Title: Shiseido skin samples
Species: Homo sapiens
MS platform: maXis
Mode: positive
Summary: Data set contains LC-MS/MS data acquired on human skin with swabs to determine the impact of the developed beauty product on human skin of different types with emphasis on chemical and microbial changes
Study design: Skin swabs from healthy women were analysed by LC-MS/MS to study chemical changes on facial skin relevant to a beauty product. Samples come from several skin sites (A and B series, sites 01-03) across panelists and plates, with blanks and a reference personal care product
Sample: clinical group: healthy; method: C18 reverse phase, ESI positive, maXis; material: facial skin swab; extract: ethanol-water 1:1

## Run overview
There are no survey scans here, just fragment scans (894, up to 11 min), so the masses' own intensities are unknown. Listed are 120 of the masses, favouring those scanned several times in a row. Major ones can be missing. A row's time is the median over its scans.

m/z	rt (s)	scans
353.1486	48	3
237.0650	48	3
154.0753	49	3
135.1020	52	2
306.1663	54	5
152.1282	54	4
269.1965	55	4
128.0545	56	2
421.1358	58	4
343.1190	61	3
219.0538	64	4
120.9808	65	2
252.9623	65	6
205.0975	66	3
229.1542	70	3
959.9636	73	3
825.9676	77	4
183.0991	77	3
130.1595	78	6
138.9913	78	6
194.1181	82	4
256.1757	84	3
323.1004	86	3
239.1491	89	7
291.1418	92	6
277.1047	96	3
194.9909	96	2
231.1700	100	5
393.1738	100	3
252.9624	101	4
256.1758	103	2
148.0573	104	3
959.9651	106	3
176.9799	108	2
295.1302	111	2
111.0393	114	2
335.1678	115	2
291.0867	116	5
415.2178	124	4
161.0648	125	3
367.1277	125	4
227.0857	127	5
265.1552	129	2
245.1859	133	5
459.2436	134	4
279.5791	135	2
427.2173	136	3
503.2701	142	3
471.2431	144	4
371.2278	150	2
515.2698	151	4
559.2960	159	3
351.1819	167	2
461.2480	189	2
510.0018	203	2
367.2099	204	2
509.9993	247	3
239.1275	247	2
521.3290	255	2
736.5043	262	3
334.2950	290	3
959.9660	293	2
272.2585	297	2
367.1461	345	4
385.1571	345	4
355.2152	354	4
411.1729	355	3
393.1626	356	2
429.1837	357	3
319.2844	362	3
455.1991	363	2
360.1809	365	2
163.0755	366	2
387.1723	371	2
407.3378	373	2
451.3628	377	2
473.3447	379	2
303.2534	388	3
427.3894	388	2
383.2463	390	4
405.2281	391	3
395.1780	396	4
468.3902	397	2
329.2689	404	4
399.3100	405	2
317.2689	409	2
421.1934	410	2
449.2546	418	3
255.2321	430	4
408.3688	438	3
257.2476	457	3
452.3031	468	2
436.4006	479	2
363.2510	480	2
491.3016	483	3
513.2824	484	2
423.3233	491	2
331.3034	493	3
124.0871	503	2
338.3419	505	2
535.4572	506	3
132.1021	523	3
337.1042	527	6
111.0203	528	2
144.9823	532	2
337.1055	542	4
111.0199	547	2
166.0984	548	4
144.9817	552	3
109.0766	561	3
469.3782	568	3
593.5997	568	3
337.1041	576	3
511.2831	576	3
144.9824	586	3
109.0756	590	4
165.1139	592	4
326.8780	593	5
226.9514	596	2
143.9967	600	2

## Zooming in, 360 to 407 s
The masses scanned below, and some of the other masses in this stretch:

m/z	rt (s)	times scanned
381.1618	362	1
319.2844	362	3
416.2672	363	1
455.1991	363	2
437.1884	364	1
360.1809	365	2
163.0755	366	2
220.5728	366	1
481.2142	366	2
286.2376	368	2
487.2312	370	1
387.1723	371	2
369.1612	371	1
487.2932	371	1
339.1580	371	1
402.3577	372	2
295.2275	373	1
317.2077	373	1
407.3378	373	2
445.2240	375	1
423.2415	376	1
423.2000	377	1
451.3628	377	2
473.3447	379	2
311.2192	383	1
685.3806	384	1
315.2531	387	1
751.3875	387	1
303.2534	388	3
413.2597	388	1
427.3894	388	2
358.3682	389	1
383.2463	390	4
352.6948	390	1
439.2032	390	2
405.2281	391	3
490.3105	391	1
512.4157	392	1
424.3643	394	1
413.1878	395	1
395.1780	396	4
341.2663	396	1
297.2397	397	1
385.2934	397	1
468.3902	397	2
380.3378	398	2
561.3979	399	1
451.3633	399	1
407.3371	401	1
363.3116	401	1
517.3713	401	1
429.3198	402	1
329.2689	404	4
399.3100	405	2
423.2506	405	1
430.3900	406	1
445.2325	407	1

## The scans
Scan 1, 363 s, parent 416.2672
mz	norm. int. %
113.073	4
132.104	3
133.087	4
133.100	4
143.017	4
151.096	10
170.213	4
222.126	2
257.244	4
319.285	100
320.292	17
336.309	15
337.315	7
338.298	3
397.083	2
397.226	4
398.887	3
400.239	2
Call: Tentatively 2-[2-(2-dodecoxyethoxy)ethoxy]ethyl hydrogen sulfate, CCCCCCCCCCCCOCCOCCOCCOS(=O)(=O)O or a related isomer (C18H38O7S, [M+NH4]+).
Fragment ions:
  133.087: C6H13O3+
  133.100: C10H13+
  151.096: C6H15O4+
  319.285: C18H39O4+ loss of H3NO3S

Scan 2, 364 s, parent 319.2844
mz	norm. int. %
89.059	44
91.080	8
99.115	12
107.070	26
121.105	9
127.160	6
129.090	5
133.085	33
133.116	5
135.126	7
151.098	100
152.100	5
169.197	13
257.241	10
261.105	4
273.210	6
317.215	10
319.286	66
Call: Likely formula C18H38O4 ([M+H]+, ion C18H39O4+). This scan alone may not settle the call.
Fragment ions:
  107.070: C4H11O3+
  129.090: C7H13O2+
  151.098: C6H15O4+ loss of C12H24
  169.197: C12H25+ loss of C6H14O4
  319.286: precursor

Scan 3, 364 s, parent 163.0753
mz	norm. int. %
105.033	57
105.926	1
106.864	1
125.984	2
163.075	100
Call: Likely formula C10H10O2 ([M+H]+, ion C10H11O2+).
Ranked candidates for C10H10O2 [M+H]+:
  Allyl benzoate, C=CCOC(=O)c1ccccc1: 34%
  Benzoylacetone, CC(=O)CC(=O)c1ccccc1: 9%
  cyclopropyl benzoate, O=C(OC1CC1)c1ccccc1: 4%
  not listed: 53%
Fragment ions:
  105.033: C7H5O+ loss of C3H6O
  163.075: precursor

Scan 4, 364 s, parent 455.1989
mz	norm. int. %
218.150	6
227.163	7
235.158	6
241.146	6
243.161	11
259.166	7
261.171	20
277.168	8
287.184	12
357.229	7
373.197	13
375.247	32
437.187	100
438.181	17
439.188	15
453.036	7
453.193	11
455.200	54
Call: Losses from the precursor: H2O to 437.187. Tentative formulas, best first: C25H31N2O4S+ 0.16; C18H36N2O7PS+ 0.16.

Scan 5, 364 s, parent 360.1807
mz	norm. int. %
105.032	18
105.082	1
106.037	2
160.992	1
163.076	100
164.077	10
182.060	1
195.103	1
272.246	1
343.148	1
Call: [M+NH4]+ of C20H22O5; best candidate, uncertain: Di(propylene glycol) dibenzoate, CC(COCC(C)OC(=O)c1ccccc1)OC(=O)c1ccccc1. Class: Benzene and substituted derivatives.
Ranked candidates for C20H22O5 [M+NH4]+:
  Di(propylene glycol) dibenzoate, CC(COCC(C)OC(=O)c1ccccc1)OC(=O)c1ccccc1: 63%
  2-(2-benzoyloxypropoxy)propyl benzoate, CC(COC(=O)c1ccccc1)OCC(C)OC(=O)c1ccccc1: 14%
  2-(1-benzoyloxypropan-2-yloxy)propyl benzoate, CC(COC(=O)c1ccccc1)OC(C)COC(=O)c1ccccc1: 6%
  3-(3-benzoyloxypropoxy)propyl benzoate, O=C(OCCCOCCCOC(=O)c1ccccc1)c1ccccc1: 4%
  not listed: 13%
Fragment ions:
  105.032: C7H5O+
  163.076: C10H11O2+ loss of C10H15NO3

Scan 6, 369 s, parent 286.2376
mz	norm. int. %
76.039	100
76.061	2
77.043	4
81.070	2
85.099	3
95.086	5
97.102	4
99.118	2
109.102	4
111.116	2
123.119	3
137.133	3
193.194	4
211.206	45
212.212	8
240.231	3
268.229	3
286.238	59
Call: Likely Gly-C14:0, CCCCCCCCCCCCCC(=O)NCC(=O)O or a close isomer (C16H31NO3, [M+H]+). Class: Carboxylic acids and derivatives.
Fragment ions:
  76.039: C2H6NO2+
  95.086: C7H11+ loss of C9H21NO3
  97.102: C7H13+ loss of C9H19NO3
  193.194: C14H25+ loss of C2H7NO3
  211.206: C14H27O+ loss of C2H5NO2
  286.238: precursor

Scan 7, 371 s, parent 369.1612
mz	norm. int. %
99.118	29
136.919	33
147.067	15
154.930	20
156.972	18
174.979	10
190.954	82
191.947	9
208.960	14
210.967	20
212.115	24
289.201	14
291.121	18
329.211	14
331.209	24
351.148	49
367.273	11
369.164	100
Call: Losses from the precursor: H2O to 351.148, SO3 to 289.201. Low-mass fragments fit 99.118 C7H15+.

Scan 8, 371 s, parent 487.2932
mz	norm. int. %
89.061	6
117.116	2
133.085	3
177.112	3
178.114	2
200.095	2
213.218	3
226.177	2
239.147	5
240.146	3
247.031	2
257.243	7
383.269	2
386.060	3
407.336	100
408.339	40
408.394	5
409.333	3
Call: Tentative composition C22H47O9S+. This ion alone may not settle the call.
Fragment ions:
  89.061: C4H9O2+
  407.336: C22H47O6+ loss of SO3

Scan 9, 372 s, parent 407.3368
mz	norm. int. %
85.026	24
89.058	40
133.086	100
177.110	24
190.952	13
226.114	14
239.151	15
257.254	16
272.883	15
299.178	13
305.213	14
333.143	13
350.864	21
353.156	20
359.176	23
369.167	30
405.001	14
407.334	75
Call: Tentative composition C22H47O6+. Some main peaks are unassigned, so the spectrum may be mixed.

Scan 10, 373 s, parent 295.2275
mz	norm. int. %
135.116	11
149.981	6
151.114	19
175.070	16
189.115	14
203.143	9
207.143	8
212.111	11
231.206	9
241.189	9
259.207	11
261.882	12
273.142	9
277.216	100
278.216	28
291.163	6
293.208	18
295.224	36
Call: Likely formula C18H30O3 ([M+H]+, ion C18H31O3+).
Ranked candidates for C18H30O3 [M+H]+:
  OPC-8, CCC=CCC1C(=O)CCC1CCCCCCCC(=O)O: 16%
  8-((1R,5S)-2-oxo-5-pentylcyclopent-3-en-1-yl)octanoic acid, CCCCCC1C=CC(=O)C1CCCCCCCC(=O)O: 6%
  not listed: 78%
Fragment ions:
  135.116: C10H15+ loss of C8H16O3
  259.207: C18H27O+ loss of 2 H2O
  277.216: C18H29O2+ loss of H2O
  295.224: precursor

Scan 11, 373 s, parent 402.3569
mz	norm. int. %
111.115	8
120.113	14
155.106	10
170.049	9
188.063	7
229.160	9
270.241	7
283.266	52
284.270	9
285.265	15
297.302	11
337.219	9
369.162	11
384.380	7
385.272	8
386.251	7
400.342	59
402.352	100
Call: Low-mass fragments fit 120.113 C4H14N3O+. Tentative formulas, best first: C23H48NO4+ 0.46.

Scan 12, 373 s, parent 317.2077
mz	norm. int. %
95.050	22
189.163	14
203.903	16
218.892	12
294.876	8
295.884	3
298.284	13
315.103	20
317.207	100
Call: Appears at about the same time as scan 10, and together they fit one molecule, C18H30O3, as [M+H]+ there and [M+Na]+ here. That would make the ion C18H30NaO3+.

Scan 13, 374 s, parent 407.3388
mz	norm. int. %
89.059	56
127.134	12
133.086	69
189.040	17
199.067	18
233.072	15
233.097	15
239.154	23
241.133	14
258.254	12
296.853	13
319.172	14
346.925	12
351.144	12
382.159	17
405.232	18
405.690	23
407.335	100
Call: Ion formula C22H47O6+; adduct and structure open. This scan alone may not settle the call.

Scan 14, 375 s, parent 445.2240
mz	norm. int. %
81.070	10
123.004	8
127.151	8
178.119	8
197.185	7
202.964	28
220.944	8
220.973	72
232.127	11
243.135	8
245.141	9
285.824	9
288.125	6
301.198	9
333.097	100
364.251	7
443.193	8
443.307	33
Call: [M+Na]+ of C20H38O7S; best candidate, uncertain: Docusate, CCCCC(CC)COC(=O)CC(C(=O)OCC(CC)CCCC)S(=O)(=O)O. This scan alone may not settle the call.
Ranked candidates for C20H38O7S [M+Na]+:
  Docusate, CCCCC(CC)COC(=O)CC(C(=O)OCC(CC)CCCC)S(=O)(=O)O: 55%
  1,4-dioctoxy-1,4-dioxobutane-2-sulfonic acid, CCCCCCCCOC(=O)CC(C(=O)OCCCCCCCC)S(=O)(=O)O: 4%
  not listed: 41%
Fragment ions:
  81.070: C6H9+
  123.004: C4H4NaO3+
  220.973: C4H6NaO7S+
  245.141: C12H21O5+
  333.097: C12H22NaO7S+ loss of C8H16

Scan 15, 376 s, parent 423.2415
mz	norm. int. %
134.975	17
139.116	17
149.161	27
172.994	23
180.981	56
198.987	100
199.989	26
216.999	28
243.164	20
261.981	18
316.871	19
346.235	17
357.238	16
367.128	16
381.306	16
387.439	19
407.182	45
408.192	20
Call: Elutes with scan 14, and together they fit one molecule, C20H38O7S, as [M+Na]+ there and [M+H]+ here. That would make the ion C20H39O7S+.

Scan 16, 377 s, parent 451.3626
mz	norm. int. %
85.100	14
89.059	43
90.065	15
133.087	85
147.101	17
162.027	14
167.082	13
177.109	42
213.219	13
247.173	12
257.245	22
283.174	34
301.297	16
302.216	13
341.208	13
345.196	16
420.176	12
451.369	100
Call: Tentative composition C24H51O7+.

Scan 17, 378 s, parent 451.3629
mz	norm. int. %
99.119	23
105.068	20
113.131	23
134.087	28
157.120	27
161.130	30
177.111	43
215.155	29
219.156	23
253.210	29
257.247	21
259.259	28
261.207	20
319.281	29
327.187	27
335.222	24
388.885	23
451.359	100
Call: Ion formula C24H51O7+; adduct and structure open. This scan alone may not settle the call. Some main peaks are unassigned, so the spectrum may be mixed.

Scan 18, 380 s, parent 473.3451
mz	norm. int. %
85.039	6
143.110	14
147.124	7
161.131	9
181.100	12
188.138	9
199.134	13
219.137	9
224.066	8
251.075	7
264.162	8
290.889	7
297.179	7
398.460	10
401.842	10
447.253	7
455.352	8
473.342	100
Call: Tentative composition C24H50NaO7+. This ion alone may not settle the call.

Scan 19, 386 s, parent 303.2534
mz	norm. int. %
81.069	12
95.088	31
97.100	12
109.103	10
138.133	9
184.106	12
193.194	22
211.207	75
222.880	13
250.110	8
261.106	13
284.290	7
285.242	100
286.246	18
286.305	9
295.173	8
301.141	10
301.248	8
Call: Probably MG 14:0, C17H34O4, as [M+H]+. This scan alone may not settle the call.
Fragment ions:
  81.069: C6H9+
  97.100: C7H13+
  109.103: C8H13+
  193.194: C14H25+
  211.207: C14H27O+ loss of C3H8O3
  285.242: C17H33O3+ loss of H2O

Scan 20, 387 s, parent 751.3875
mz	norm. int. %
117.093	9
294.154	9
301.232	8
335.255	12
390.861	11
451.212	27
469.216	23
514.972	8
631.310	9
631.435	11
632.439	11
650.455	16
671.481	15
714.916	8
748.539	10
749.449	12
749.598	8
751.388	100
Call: Low-mass fragments fit 117.093 C6H13O2+.

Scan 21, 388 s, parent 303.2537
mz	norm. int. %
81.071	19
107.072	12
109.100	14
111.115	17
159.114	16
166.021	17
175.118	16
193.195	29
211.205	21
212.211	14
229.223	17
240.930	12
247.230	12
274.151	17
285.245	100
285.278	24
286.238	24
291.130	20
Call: Probably MG 14:0, C17H34O4, as [M+H]+.
Fragment ions:
  81.071: C6H9+
  109.100: C8H13+
  111.115: C8H15+ loss of C9H20O4
  193.195: C14H25+
  211.205: C14H27O+ loss of C3H8O3
  247.230: C14H31O3+ loss of C3H4O
  285.245: C17H33O3+ loss of H2O

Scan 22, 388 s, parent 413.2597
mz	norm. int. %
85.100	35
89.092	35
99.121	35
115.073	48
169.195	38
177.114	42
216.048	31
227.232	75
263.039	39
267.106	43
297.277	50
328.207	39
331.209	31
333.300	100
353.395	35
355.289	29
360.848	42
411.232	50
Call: Low-mass fragments fit 169.195 C12H25+, 85.100 C6H13+.

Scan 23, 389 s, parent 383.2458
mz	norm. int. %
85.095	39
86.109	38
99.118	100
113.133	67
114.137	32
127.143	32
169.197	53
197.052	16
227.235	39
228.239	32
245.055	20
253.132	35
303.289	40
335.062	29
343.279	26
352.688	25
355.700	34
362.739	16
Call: Losses from the precursor: SO3 to 303.289. Low-mass fragments fit 169.197 C12H25+, 113.133 C8H17+, 99.118 C7H15+.

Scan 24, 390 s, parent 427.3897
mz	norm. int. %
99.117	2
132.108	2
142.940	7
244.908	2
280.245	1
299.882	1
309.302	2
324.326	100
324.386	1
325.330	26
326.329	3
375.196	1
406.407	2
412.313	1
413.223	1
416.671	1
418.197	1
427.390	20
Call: Tentatively carboxymethyl-dimethyl-[3-(octadecanoylamino)propyl]azanium, CCCCCCCCCCCCCCCCCC(=O)NCCC[N+](C)(C)CC(=O)[O-] or a related isomer (C25H50N2O3, [M+H]+). This scan alone may not settle the call.
Fragment ions:
  324.326: C21H42NO+ loss of C4H9NO2
  427.390: precursor

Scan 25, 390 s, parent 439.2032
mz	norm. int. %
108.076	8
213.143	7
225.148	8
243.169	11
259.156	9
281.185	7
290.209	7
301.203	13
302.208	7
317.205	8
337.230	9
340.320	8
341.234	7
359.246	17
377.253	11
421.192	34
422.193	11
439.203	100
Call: Losses from the precursor: H2O to 421.192, SO3 to 359.246.

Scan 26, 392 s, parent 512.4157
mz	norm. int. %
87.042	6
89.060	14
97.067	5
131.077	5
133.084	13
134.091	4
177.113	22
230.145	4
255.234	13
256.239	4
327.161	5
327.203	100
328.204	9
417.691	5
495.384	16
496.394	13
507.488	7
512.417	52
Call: Likely formula C26H54O8 ([M+NH4]+, ion C26H58NO8+). Class: Organooxygen compounds.
Ranked candidates for C26H54O8 [M+NH4]+:
  Dodecylheptaglycol, CCCCCCCCCCCCOCCOCCOCCOCCOCCOCCOCCO: 18%
  CCCCCCCCCCC(C)OCCOCCOCCOCCOCCOCCOCCO (in silico): 7%
  CCCCCCCC(CCCC)OCCOCCOCCOCCOCCOCCOCCO: 6%
  not listed: 69%
Fragment ions:
  89.060: C4H9O2+
  133.084: C6H13O3+
  177.113: C8H17O4+
  255.234: C16H31O2+
  327.203: C14H31O8+ loss of C12H27N
  495.384: C26H55O8+ loss of NH3
  512.417: precursor

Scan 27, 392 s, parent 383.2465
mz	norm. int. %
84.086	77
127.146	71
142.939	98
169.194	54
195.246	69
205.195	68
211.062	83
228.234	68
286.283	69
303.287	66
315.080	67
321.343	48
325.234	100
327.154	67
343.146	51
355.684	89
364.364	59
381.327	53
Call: Losses from the precursor: SO3 to 303.287. Low-mass fragments fit 169.194 C12H25+, 127.146 C9H19+.

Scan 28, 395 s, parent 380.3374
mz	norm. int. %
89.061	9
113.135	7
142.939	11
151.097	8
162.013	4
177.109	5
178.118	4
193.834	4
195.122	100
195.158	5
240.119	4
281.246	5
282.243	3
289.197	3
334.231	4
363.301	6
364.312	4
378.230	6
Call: Tentatively 3,6,9,12-Tetraoxatetracosan-1-ol, CCCCCCCCCCCCOCCOCCOCCOCCO or a related isomer (C20H42O5, [M+NH4]+).
Fragment ions:
  151.097: C6H15O4+
  195.122: C8H19O5+ loss of C12H27N
  281.246: C18H33O2+

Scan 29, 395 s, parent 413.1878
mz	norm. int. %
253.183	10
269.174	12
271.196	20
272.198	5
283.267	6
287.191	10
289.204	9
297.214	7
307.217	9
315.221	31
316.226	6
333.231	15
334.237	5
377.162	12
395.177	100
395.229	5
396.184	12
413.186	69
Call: Tentatively Cinalukast, CCC(CC)(CC(=O)Nc1cccc(C=Cc2nc(C3CCC3)cs2)c1)C(=O)O or a related isomer (C23H28N2O3S, [M+H]+). This scan alone may not settle the call.
Ranked candidates for C23H28N2O3S [M+H]+:
  Cinalukast, CCC(CC)(CC(=O)Nc1cccc(C=Cc2nc(C3CCC3)cs2)c1)C(=O)O: 36%
  not listed: 64%
Fragment ions:
  307.217: C21H27N2+ loss of C2H2O3S
  333.231: C23H29N2+ loss of SO3
  395.177: C23H27N2O2S+ loss of H2O
  413.186: precursor

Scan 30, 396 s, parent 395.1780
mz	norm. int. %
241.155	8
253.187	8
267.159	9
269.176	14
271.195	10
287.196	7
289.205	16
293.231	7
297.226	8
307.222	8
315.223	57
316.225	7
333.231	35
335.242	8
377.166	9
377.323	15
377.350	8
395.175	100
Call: Appears at about the same time as scan 29, and the two masses fit one molecule, C23H28N2O3S, as [M+H]+ there and [M+H-H2O]+ here. Going by this scan only: Losses from the precursor: H2O to 377.166, SO3 to 315.223.

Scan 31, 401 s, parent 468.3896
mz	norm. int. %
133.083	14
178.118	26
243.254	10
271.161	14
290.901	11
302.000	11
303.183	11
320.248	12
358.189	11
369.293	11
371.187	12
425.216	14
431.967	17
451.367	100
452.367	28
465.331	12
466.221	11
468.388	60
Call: Ion formula C24H54NO7+; adduct and structure open. This scan alone may not settle the call.

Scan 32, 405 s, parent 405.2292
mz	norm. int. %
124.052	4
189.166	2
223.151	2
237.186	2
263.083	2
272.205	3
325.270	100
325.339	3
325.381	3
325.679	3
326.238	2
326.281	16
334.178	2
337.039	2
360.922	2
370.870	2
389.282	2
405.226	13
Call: Likely formula C18H38O6S ([M+Na]+, ion C18H38NaO6S+). This scan alone may not settle the call.
Ranked candidates for C18H38O6S [M+Na]+:
  2-(2-tetradecoxyethoxy)ethyl hydrogen sulfate, CCCCCCCCCCCCCCOCCOCCOS(=O)(=O)O: 35%
  not listed: 65%
Fragment ions:
  325.270: C18H38NaO3+ loss of SO3
  405.226: precursor

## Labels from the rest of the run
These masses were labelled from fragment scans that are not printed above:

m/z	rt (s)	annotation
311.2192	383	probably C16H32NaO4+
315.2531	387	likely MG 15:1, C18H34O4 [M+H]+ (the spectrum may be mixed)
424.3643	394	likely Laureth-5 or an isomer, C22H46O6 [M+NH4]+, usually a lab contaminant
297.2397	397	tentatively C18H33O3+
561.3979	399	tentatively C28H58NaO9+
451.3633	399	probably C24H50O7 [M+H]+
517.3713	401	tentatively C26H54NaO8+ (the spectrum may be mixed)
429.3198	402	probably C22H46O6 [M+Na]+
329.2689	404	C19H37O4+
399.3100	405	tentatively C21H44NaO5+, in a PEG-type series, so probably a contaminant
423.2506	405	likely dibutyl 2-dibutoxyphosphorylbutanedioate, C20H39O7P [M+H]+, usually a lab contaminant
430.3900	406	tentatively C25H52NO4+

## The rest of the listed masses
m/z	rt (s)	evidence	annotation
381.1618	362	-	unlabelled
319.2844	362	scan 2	probably C18H38O4 [M+H]+
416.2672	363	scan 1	tentatively 2-[2-(2-dodecoxyethoxy)ethoxy]ethyl hydrogen sulfate or an isomer, C18H38O7S [M+NH4]+, usually a lab contaminant
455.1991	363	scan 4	unlabelled
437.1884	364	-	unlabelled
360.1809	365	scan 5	tentatively Di(propylene glycol) dibenzoate, C20H22O5 [M+NH4]+, usually a lab contaminant
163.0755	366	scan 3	probably C10H10O2 [M+H]+
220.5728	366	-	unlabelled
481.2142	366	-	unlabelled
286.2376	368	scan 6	likely Gly-C14:0 or an isomer, C16H31NO3 [M+H]+
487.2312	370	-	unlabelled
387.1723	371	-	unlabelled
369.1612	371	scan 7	unlabelled
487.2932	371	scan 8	tentatively C22H47O9S+
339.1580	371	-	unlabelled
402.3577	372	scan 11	unlabelled
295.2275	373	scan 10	probably C18H30O3 [M+H]+
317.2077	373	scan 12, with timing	probably [M+Na]+ of the molecule that gives 295.2275 (C18H30O3)
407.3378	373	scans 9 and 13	tentatively C22H47O6+ (the spectrum may be mixed)
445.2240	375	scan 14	tentatively Docusate, C20H38O7S [M+Na]+, usually a lab contaminant
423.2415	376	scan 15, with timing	probably [M+H]+ of the molecule that gives 445.2240 (tentatively Docusate), usually a lab contaminant
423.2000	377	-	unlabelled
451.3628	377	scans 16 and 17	tentatively C24H51O7+
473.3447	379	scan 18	tentatively C24H50NaO7+
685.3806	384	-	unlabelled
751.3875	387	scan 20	unlabelled
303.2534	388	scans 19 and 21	likely MG 14:0, C17H34O4 [M+H]+
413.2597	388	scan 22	unlabelled
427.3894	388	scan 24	tentatively carboxymethyl-dimethyl-[3-(octadecanoylamino)propyl]azanium or an isomer, C25H50N2O3 [M+H]+, usually a lab contaminant
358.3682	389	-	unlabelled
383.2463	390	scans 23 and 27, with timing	probably [M+H]+ of the molecule that gives 405.2281 (C18H38O6S)
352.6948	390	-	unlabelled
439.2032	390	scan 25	unlabelled
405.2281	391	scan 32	probably C18H38O6S [M+Na]+
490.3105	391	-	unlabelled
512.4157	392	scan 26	probably C26H54O8 [M+NH4]+
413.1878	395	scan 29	tentatively Cinalukast or an isomer, C23H28N2O3S [M+H]+
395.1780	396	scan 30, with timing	probably [M+H-H2O]+ of the molecule that gives 413.1878 (tentatively Cinalukast or an isomer)
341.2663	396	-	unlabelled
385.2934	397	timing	probably [M+Na]+ of the molecule that gives 380.3378 (tentatively 3,6,9,12-Tetraoxatetracosan-1-ol or an isomer), usually a lab contaminant
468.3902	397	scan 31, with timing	probably [M+NH4]+ of the molecule that gives 451.3633 (C24H50O7)
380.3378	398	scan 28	tentatively 3,6,9,12-Tetraoxatetracosan-1-ol or an isomer, C20H42O5 [M+NH4]+, usually a lab contaminant
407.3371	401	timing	probably [M+H]+ of the molecule that gives 429.3198 (C22H46O6)
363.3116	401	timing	probably [M+H]+ of the molecule that gives 380.3378 (tentatively 3,6,9,12-Tetraoxatetracosan-1-ol or an isomer), usually a lab contaminant
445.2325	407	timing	probably [M+Na]+ of the molecule that gives 423.2506 (likely dibutyl 2-dibutoxyphosphorylbutanedioate), usually a lab contaminant

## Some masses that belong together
- At 373 s, 2 masses probably come from one molecule, C18H30O3: 295.2275 [M+H]+ and 317.2077 [M+Na]+.
- At 375 s, 2 masses probably come from one molecule, tentatively Docusate (C20H38O7S), usually a lab contaminant: 445.2240 [M+Na]+ and 423.2415 [M+H]+.
- At 391 s, 2 masses probably come from one molecule, C18H38O6S: 405.2281 [M+Na]+ and 383.2463 [M+H]+.
- At 395 s, 2 masses probably come from one molecule, tentatively Cinalukast or an isomer (C23H28N2O3S): 413.1878 [M+H]+ and 395.1780 [M+H-H2O]+.
- At 398 s, 3 masses probably come from one molecule, tentatively 3,6,9,12-Tetraoxatetracosan-1-ol or an isomer (C20H42O5), usually a lab contaminant: 380.3378 [M+NH4]+, 363.3116 [M+H]+ and 385.2934 [M+Na]+.
- At 399 s, 2 masses probably come from one molecule, C24H50O7: 451.3633 [M+H]+ and 468.3902 [M+NH4]+.
- At 402 s, 2 masses probably come from one molecule, C22H46O6: 429.3198 [M+Na]+ and 407.3371 [M+H]+.
- At 405 s, 2 masses probably come from one molecule, likely dibutyl 2-dibutoxyphosphorylbutanedioate (C20H39O7P), usually a lab contaminant: 423.2506 [M+H]+ and 445.2325 [M+Na]+.